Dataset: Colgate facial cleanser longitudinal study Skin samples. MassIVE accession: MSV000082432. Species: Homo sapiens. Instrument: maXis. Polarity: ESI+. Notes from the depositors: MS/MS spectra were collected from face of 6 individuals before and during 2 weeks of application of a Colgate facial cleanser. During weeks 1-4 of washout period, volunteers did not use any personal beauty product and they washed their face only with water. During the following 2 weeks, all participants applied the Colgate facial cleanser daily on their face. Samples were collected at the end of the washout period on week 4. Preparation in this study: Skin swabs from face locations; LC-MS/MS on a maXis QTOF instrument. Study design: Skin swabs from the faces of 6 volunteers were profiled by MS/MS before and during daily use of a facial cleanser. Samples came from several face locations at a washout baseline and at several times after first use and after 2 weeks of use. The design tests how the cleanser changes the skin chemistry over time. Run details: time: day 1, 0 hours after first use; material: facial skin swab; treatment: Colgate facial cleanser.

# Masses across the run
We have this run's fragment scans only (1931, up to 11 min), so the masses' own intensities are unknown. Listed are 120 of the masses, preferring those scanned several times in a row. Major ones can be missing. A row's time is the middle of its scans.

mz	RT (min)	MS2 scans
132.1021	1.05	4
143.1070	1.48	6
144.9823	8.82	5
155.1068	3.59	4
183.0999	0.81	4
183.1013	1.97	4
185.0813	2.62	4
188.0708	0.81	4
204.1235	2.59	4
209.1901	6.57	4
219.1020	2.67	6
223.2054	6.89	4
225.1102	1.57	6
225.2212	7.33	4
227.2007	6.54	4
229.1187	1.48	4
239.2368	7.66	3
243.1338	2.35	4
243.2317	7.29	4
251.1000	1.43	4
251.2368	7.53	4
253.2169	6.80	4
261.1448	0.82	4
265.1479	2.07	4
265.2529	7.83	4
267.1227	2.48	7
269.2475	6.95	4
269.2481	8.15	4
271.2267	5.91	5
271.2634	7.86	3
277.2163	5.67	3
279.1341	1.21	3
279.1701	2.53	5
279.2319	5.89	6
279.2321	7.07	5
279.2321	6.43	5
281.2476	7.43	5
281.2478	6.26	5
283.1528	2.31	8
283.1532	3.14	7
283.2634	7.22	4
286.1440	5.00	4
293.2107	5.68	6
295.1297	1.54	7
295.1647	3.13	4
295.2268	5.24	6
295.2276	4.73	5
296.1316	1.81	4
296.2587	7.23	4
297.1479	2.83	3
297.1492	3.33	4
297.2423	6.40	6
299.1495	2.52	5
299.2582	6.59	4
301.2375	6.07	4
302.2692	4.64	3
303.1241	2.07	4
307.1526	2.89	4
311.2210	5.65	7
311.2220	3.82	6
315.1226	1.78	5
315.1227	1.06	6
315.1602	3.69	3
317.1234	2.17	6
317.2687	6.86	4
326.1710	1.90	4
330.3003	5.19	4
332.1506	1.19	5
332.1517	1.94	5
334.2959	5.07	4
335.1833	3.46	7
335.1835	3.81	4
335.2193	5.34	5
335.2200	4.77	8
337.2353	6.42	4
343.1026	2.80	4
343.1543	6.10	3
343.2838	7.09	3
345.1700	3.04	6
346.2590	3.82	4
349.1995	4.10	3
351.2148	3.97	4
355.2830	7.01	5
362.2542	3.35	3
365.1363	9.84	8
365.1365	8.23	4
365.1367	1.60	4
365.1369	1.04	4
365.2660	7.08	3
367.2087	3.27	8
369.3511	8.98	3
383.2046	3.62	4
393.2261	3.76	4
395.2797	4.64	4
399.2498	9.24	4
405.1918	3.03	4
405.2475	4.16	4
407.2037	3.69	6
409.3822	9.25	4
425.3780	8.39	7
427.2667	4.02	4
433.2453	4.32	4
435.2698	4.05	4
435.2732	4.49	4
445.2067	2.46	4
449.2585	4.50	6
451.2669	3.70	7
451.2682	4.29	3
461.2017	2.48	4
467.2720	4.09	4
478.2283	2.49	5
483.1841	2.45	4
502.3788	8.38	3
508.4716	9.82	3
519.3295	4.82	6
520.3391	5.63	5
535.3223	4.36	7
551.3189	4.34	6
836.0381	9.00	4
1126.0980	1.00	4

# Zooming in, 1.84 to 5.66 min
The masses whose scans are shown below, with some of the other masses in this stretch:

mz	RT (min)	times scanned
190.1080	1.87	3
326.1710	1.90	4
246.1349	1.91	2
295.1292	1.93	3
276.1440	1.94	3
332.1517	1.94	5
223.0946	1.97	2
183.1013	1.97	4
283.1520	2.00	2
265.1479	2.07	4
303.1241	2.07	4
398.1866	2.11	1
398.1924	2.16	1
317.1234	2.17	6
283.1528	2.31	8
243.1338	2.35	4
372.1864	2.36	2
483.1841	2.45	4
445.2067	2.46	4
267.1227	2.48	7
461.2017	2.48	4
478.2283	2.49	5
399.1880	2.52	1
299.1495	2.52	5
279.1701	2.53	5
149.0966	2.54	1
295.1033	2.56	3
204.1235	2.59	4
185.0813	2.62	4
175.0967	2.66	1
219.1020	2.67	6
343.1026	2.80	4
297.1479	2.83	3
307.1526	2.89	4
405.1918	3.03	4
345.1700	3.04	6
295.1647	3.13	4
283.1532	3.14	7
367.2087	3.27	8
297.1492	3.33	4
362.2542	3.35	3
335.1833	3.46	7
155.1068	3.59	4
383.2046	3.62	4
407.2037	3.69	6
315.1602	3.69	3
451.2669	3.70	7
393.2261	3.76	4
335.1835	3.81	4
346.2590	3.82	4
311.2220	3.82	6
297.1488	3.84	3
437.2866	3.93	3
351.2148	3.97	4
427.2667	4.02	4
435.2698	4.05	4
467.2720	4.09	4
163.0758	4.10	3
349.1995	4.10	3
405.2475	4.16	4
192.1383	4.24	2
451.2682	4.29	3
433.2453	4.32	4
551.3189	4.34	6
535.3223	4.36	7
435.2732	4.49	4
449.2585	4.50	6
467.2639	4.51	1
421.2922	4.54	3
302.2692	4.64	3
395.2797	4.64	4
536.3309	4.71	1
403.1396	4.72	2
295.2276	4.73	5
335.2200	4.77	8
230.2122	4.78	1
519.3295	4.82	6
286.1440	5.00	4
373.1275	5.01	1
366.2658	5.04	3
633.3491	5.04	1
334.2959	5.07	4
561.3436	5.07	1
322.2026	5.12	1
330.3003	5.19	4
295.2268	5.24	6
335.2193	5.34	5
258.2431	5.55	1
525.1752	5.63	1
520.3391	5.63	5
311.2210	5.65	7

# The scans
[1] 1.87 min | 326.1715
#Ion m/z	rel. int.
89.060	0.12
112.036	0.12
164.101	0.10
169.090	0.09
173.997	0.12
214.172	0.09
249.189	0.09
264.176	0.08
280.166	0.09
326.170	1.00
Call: Losses from the precursor: CH2O2 to 280.166. By mass alone: 89.060 C4H9O2+. Commonly read as 89.060 (polyethylene glycol unit), though other structures fit.

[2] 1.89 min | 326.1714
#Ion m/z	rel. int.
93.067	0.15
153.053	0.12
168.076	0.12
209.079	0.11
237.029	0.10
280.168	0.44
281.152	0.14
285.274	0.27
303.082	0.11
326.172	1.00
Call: Losses from the precursor: CH3NO to 281.152, CH2O2 to 280.168.

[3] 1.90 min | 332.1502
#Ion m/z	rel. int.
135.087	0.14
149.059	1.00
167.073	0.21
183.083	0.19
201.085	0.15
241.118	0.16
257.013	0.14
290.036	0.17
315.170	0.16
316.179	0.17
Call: Composition C18H22NO5+; not identified further. This scan alone may not settle the call.

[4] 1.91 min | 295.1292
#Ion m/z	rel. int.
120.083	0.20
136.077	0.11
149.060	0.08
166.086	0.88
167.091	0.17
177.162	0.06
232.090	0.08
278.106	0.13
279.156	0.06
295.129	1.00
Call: [M+H]+ of C14H18N2O5; best candidate, uncertain: Glutamylphenylalanine, NC(CCC(=O)NC(Cc1ccccc1)C(=O)O)C(=O)O. Estimated probability 0.61.
Peak formulas, by exact mass:
  136.077: C8H10NO+
  149.060: C9H9O2+
  166.086: C9H12NO2+
  295.129: C14H19N2O5+ (precursor)
Ranked candidates for C14H18N2O5 [M+H]+:
  Glutamylphenylalanine, NC(CCC(=O)NC(Cc1ccccc1)C(=O)O)C(=O)O 61%
  something else 39%

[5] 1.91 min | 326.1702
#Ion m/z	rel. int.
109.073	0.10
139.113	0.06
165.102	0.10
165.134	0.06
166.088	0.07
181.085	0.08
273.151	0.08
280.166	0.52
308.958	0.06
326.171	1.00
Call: C15H24N3O5+; most likely C15H23N3O5 as [M+H]+. No structure assigned. Estimated probability 0.76. Class: Carboxylic acids and derivatives. This scan alone may not settle the call.
Peak formulas, by exact mass:
  139.113: C9H15O+
  165.102: C9H13N2O+
  166.088: C9H12NO2+
  181.085: C10H13O3+
  280.166: C14H22N3O3+ (loss of CH2O2)
  326.171: C15H24N3O5+ (precursor)
Ranked candidates for C15H23N3O5 [M+H]+:
  O=C(O)CCCCCCCC(=O)NC(Cc1cnc[nH]1)C(=O)O (in silico) 14%
  something else 86%

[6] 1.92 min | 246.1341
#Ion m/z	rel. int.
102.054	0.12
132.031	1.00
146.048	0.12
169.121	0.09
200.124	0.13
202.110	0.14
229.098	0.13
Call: Ion formula probably C11H20NO5+. This scan alone may not settle the call. Much of the strong signal is not assigned to this ion.

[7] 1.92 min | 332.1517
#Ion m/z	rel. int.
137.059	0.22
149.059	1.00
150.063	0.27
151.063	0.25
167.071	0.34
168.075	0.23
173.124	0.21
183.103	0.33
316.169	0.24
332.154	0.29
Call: Composition C18H22NO5+; not identified further. This scan alone may not settle the call.

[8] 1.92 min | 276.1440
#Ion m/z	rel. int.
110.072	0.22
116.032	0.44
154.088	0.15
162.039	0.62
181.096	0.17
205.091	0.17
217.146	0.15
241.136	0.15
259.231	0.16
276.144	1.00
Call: By mass alone: 154.088 C8H12NO2+.

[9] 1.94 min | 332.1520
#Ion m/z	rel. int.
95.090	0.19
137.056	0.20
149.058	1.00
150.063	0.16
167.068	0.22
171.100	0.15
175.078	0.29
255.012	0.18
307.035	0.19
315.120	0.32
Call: Ion formula probably C15H26NO5S+.

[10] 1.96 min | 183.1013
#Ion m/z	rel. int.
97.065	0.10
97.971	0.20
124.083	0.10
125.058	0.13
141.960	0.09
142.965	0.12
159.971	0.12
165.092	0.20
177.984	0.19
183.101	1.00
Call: Ion formula probably C10H15O3+.

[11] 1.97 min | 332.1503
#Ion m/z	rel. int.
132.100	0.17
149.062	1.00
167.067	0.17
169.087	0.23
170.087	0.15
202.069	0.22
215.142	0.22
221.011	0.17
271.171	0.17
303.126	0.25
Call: Composition C18H22NO5+; not identified further. This scan alone may not settle the call. Much of the strong signal is not assigned to this ion.

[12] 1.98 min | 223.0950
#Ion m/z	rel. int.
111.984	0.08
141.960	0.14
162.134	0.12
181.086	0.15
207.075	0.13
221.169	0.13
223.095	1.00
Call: Ion formula probably C12H15O4+. This scan alone may not settle the call.

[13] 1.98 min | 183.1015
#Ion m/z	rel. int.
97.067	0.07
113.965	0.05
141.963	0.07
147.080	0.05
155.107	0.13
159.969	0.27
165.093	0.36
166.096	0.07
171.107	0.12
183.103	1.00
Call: C10H15O3+; most likely C10H14O3 as [M+H]+. No structure assigned.

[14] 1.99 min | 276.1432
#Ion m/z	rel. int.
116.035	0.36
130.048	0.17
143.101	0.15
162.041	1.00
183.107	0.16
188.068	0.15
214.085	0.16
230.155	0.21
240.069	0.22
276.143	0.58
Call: Ion formula probably C12H22NO6+. This spectrum alone may not be enough to confirm it. Much of the strong signal is not assigned to this ion.

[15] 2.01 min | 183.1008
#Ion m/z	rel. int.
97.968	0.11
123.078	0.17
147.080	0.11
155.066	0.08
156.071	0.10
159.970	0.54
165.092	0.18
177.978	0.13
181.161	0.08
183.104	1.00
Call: C10H15O3+; most likely C10H14O3 as [M+H]+. No structure assigned.

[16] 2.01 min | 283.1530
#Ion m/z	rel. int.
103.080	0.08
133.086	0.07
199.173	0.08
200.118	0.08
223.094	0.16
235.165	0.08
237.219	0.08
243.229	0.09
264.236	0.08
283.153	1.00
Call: Ion formula probably C15H23O5+. This scan alone may not settle the call.

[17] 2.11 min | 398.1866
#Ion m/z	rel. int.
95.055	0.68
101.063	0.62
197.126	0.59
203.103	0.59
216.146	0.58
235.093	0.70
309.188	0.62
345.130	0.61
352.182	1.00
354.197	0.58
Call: Losses from the precursor: CO2 to 354.197, CH2O2 to 352.182.

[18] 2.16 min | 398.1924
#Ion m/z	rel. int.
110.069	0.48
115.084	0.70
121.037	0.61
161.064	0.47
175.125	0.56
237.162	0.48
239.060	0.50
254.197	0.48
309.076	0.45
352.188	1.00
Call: Losses from the precursor: CH2O2 to 352.188.

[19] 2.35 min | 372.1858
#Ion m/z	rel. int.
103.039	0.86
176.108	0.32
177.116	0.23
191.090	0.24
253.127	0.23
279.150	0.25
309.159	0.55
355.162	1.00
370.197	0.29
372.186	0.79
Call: Losses from the precursor: NH3 to 355.162. By mass alone: 103.039 C4H7O3+. Ranked ion formulas (unconfirmed): C18H27N3NaO4+, score 0.18.

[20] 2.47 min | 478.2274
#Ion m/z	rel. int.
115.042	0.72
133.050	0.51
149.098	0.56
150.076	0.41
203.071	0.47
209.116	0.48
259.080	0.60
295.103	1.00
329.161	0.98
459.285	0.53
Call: Composition C21H36NO11+; not identified further. Estimated probability 0.99.
Peak formulas, by exact mass:
  133.050: C5H9O4+
  149.098: C10H13O+
  150.076: C5H12NO4+
  203.071: C12H11O3+
  209.116: C12H17O3+
  259.080: C11H15O7+
  295.103: C11H19O9+
  329.161: C16H25O7+

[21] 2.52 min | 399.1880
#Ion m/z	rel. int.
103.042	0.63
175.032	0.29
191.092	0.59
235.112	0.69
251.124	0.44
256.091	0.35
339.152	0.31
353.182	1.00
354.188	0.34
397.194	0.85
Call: Losses from the precursor: CH2O2 to 353.182.

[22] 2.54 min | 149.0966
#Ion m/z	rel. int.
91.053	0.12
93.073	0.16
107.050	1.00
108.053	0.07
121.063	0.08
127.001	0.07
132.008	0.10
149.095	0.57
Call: Ion formula probably C10H13O+. May be an in-source fragment. Estimated probability 0.86.
Peak formulas, by exact mass:
  107.050: C7H7O+ (loss of C3H6)
  149.095: C10H13O+ (precursor)

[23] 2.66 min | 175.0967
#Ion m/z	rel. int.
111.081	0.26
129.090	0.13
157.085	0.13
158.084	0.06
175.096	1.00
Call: C8H15O4+; most likely C8H14O4 as [M+H]+. No structure assigned. Estimated probability 0.94.
Peak formulas, by exact mass:
  111.081: C7H11O+ (loss of CH2O2 + H2O)
  129.090: C7H13O2+ (loss of CH2O2)
  157.085: C8H13O3+ (loss of H2O)
  175.096: C8H15O4+ (precursor)
Ranked candidates for C8H14O4 [M+H]+:
  Suberic acid, O=C(O)CCCCCCC(=O)O 24%
  something else 76%

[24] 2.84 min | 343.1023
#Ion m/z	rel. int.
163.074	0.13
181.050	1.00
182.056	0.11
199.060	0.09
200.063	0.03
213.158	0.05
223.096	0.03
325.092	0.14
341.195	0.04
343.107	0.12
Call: Composition C15H19O9+; not identified further. Estimated probability 0.99.
Peak formulas, by exact mass:
  181.050: C9H9O4+
  199.060: C9H11O5+
  325.092: C15H17O8+ (loss of H2O)
  343.107: C15H19O9+ (precursor)

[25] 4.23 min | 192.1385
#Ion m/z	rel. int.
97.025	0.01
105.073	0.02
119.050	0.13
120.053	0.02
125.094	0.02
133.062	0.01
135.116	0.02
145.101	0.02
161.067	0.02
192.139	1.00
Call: Composition C12H18NO+; not identified further. Estimated probability 0.99.
Peak formulas, by exact mass:
  119.050: C8H7O+ (loss of C4H11N)
  135.116: C10H15+ (loss of C2H3NO)
  145.101: C11H13+ (loss of CH5NO)
  192.139: C12H18NO+ (precursor)

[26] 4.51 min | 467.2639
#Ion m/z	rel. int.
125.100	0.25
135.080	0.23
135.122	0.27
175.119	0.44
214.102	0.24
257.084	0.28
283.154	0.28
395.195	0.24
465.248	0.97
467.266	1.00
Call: Unassigned.

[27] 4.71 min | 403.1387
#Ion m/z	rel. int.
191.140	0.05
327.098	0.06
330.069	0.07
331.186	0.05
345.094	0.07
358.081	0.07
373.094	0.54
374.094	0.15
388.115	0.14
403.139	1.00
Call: C21H23O8+; most likely C21H22O8 as [M+H]+. No structure assigned. Estimated probability 0.94.
Peak formulas, by exact mass:
  373.094: C19H17O8+ (loss of C2H6)
  403.139: C21H23O8+ (precursor)
Ranked candidates for C21H22O8 [M+H]+:
  Nobiletin, COc1ccc(-c2cc(=O)c3c(OC)c(OC)c(OC)c(OC)c3o2)cc1OC 10%
  Hexamethylquercetagetin, COc1ccc(-c2oc3cc(OC)c(OC)c(OC)c3c(=O)c2OC)cc1OC 5%
  COc1ccc(OC)c(-c2cc(=O)c3c(OC)c(OC)c(OC)c(OC)c3o2)c1 5%
  something else 80%

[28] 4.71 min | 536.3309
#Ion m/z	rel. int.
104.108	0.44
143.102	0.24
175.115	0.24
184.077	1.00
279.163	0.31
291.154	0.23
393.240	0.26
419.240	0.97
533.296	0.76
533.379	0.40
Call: By mass alone: 104.108 C5H14NO+. Commonly read as 104.108 (choline), though other structures fit.

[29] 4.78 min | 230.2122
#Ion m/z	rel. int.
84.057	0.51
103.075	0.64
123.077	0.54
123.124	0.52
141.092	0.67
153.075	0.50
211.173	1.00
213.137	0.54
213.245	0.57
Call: Ion formula probably C13H28NO2+. This scan alone may not settle the call.

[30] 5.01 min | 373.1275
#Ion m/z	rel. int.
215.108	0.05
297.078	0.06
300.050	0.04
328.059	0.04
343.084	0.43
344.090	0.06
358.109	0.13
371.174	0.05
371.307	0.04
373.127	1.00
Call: C20H21O7+; most likely C20H20O7 as [M+H]+. No structure assigned. Estimated probability 0.92. Class: Flavonoids.
Peak formulas, by exact mass:
  215.108: C14H15O2+
  297.078: C17H13O5+ (loss of C3H8O2)
  343.084: C18H15O7+ (loss of C2H6)
  373.127: C20H21O7+ (precursor)
Ranked candidates for C20H20O7 [M+H]+:
  Tangeritin, COc1ccc(-c2cc(=O)c3c(OC)c(OC)c(OC)c(OC)c3o2)cc1 25%
  Auranetin, COc1ccc(-c2oc3c(OC)c(OC)c(OC)cc3c(=O)c2OC)cc1 3%
  something else 72%

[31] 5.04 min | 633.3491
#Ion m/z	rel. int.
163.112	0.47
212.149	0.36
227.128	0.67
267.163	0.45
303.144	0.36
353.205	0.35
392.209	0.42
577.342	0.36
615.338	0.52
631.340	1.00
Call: C36H44F3N6O+ fits the precursor's mass; [M+H]+ of C36H43F3N6O. Structure not assigned.
Peak formulas, by exact mass:
  227.128: C13H15N4+
  392.209: C20H25F3N5+
  615.338: C36H42F3N6+ (loss of H2O)

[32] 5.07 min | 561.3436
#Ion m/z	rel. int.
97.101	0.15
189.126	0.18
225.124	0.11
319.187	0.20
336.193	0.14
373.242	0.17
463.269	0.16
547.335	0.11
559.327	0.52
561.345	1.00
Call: By mass alone: 97.101 C7H13+.

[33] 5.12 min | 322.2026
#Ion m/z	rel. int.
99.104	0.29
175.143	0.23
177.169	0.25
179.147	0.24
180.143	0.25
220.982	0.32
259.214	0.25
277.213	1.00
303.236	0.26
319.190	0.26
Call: Not annotated.

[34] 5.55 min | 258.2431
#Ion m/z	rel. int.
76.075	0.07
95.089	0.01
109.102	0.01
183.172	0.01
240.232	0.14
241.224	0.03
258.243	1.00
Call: C15H32NO2+; most likely C15H31NO2 as [M+H]+. No structure assigned. Estimated probability 0.99.
Peak formulas, by exact mass:
  76.075: C3H10NO+
  109.102: C8H13+
  240.232: C15H30NO+ (loss of H2O)
  258.243: C15H32NO2+ (precursor)
Ranked candidates for C15H31NO2 [M+H]+:
  Lauric isopropanolamide, CCCCCCCCCCCC(=O)NCC(C)O 14%
  N-(3-hydroxypropyl)dodecanamide, CCCCCCCCCCCC(=O)NCCCO 3%
  something else 83%

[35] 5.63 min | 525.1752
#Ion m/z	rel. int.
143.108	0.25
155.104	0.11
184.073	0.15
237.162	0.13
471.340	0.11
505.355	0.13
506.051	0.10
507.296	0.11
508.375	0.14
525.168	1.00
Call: By mass alone: 143.108 C8H15O2+.

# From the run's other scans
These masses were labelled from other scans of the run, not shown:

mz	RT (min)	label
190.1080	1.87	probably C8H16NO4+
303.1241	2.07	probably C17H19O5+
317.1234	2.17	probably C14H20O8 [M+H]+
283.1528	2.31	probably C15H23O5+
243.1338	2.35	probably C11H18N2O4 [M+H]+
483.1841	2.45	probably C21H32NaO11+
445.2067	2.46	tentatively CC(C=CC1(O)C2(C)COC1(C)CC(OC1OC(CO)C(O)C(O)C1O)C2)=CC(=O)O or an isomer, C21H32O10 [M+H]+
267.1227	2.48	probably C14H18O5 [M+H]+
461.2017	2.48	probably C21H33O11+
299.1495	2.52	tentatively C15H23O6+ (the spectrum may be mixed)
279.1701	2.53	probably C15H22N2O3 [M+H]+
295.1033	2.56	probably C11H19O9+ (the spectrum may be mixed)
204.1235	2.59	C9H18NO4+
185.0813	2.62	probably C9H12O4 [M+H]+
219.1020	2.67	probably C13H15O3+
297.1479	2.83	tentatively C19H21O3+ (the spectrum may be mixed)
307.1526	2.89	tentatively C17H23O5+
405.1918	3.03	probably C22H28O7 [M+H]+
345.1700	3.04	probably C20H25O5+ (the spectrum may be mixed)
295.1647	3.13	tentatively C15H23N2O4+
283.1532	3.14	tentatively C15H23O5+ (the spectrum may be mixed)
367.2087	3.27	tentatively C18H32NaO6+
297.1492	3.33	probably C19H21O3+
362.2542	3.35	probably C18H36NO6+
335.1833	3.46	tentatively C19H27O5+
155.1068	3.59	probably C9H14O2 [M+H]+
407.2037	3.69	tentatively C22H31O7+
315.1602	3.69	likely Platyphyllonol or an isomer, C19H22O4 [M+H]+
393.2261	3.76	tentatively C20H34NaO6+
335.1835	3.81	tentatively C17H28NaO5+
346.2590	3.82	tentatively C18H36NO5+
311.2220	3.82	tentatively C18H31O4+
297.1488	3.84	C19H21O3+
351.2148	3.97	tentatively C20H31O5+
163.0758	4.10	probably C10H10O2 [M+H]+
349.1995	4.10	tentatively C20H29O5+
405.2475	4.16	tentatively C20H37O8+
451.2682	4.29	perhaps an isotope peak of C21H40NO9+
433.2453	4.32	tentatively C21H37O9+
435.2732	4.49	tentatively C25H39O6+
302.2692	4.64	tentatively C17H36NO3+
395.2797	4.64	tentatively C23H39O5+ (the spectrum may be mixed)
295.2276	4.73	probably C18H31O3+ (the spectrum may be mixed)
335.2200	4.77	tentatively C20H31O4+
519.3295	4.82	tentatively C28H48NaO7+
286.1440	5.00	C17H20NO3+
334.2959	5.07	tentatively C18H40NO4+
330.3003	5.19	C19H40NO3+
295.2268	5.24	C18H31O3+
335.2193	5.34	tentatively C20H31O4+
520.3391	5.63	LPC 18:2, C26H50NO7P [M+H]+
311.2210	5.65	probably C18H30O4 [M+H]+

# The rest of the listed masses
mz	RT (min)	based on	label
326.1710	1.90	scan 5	probably C15H23N3O5 [M+H]+
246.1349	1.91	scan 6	tentatively C11H20NO5+ (the spectrum may be mixed)
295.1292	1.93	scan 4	tentatively Glutamylphenylalanine, C14H18N2O5 [M+H]+
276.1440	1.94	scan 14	tentatively C12H22NO6+ (the spectrum may be mixed)
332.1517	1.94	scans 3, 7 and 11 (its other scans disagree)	probably C18H22NO5+
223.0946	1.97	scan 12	tentatively C12H15O4+
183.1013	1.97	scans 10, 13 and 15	probably C10H14O3 [M+H]+
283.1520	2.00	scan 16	tentatively C15H23O5+
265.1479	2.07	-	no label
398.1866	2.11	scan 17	no label
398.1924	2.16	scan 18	no label
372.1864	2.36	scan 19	no label
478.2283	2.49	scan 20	C21H36NO11+
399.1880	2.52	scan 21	no label
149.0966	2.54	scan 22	tentatively C10H13O+
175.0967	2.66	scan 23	probably C8H14O4 [M+H]+
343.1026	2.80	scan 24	C15H19O9+
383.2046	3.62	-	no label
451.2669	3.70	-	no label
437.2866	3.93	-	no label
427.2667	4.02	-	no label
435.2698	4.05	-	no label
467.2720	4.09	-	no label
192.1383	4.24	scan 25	C12H18NO+
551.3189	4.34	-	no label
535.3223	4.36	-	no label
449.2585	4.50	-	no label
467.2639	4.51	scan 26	no label
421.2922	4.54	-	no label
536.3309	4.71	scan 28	no label
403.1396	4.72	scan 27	probably C21H22O8 [M+H]+
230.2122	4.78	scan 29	tentatively C13H28NO2+
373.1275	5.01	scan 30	probably C20H20O7 [M+H]+
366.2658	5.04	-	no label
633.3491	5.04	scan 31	probably C36H43F3N6O [M+H]+
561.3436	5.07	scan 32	no label
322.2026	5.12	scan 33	no label
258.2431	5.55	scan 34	probably C15H31NO2 [M+H]+
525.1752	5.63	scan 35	no label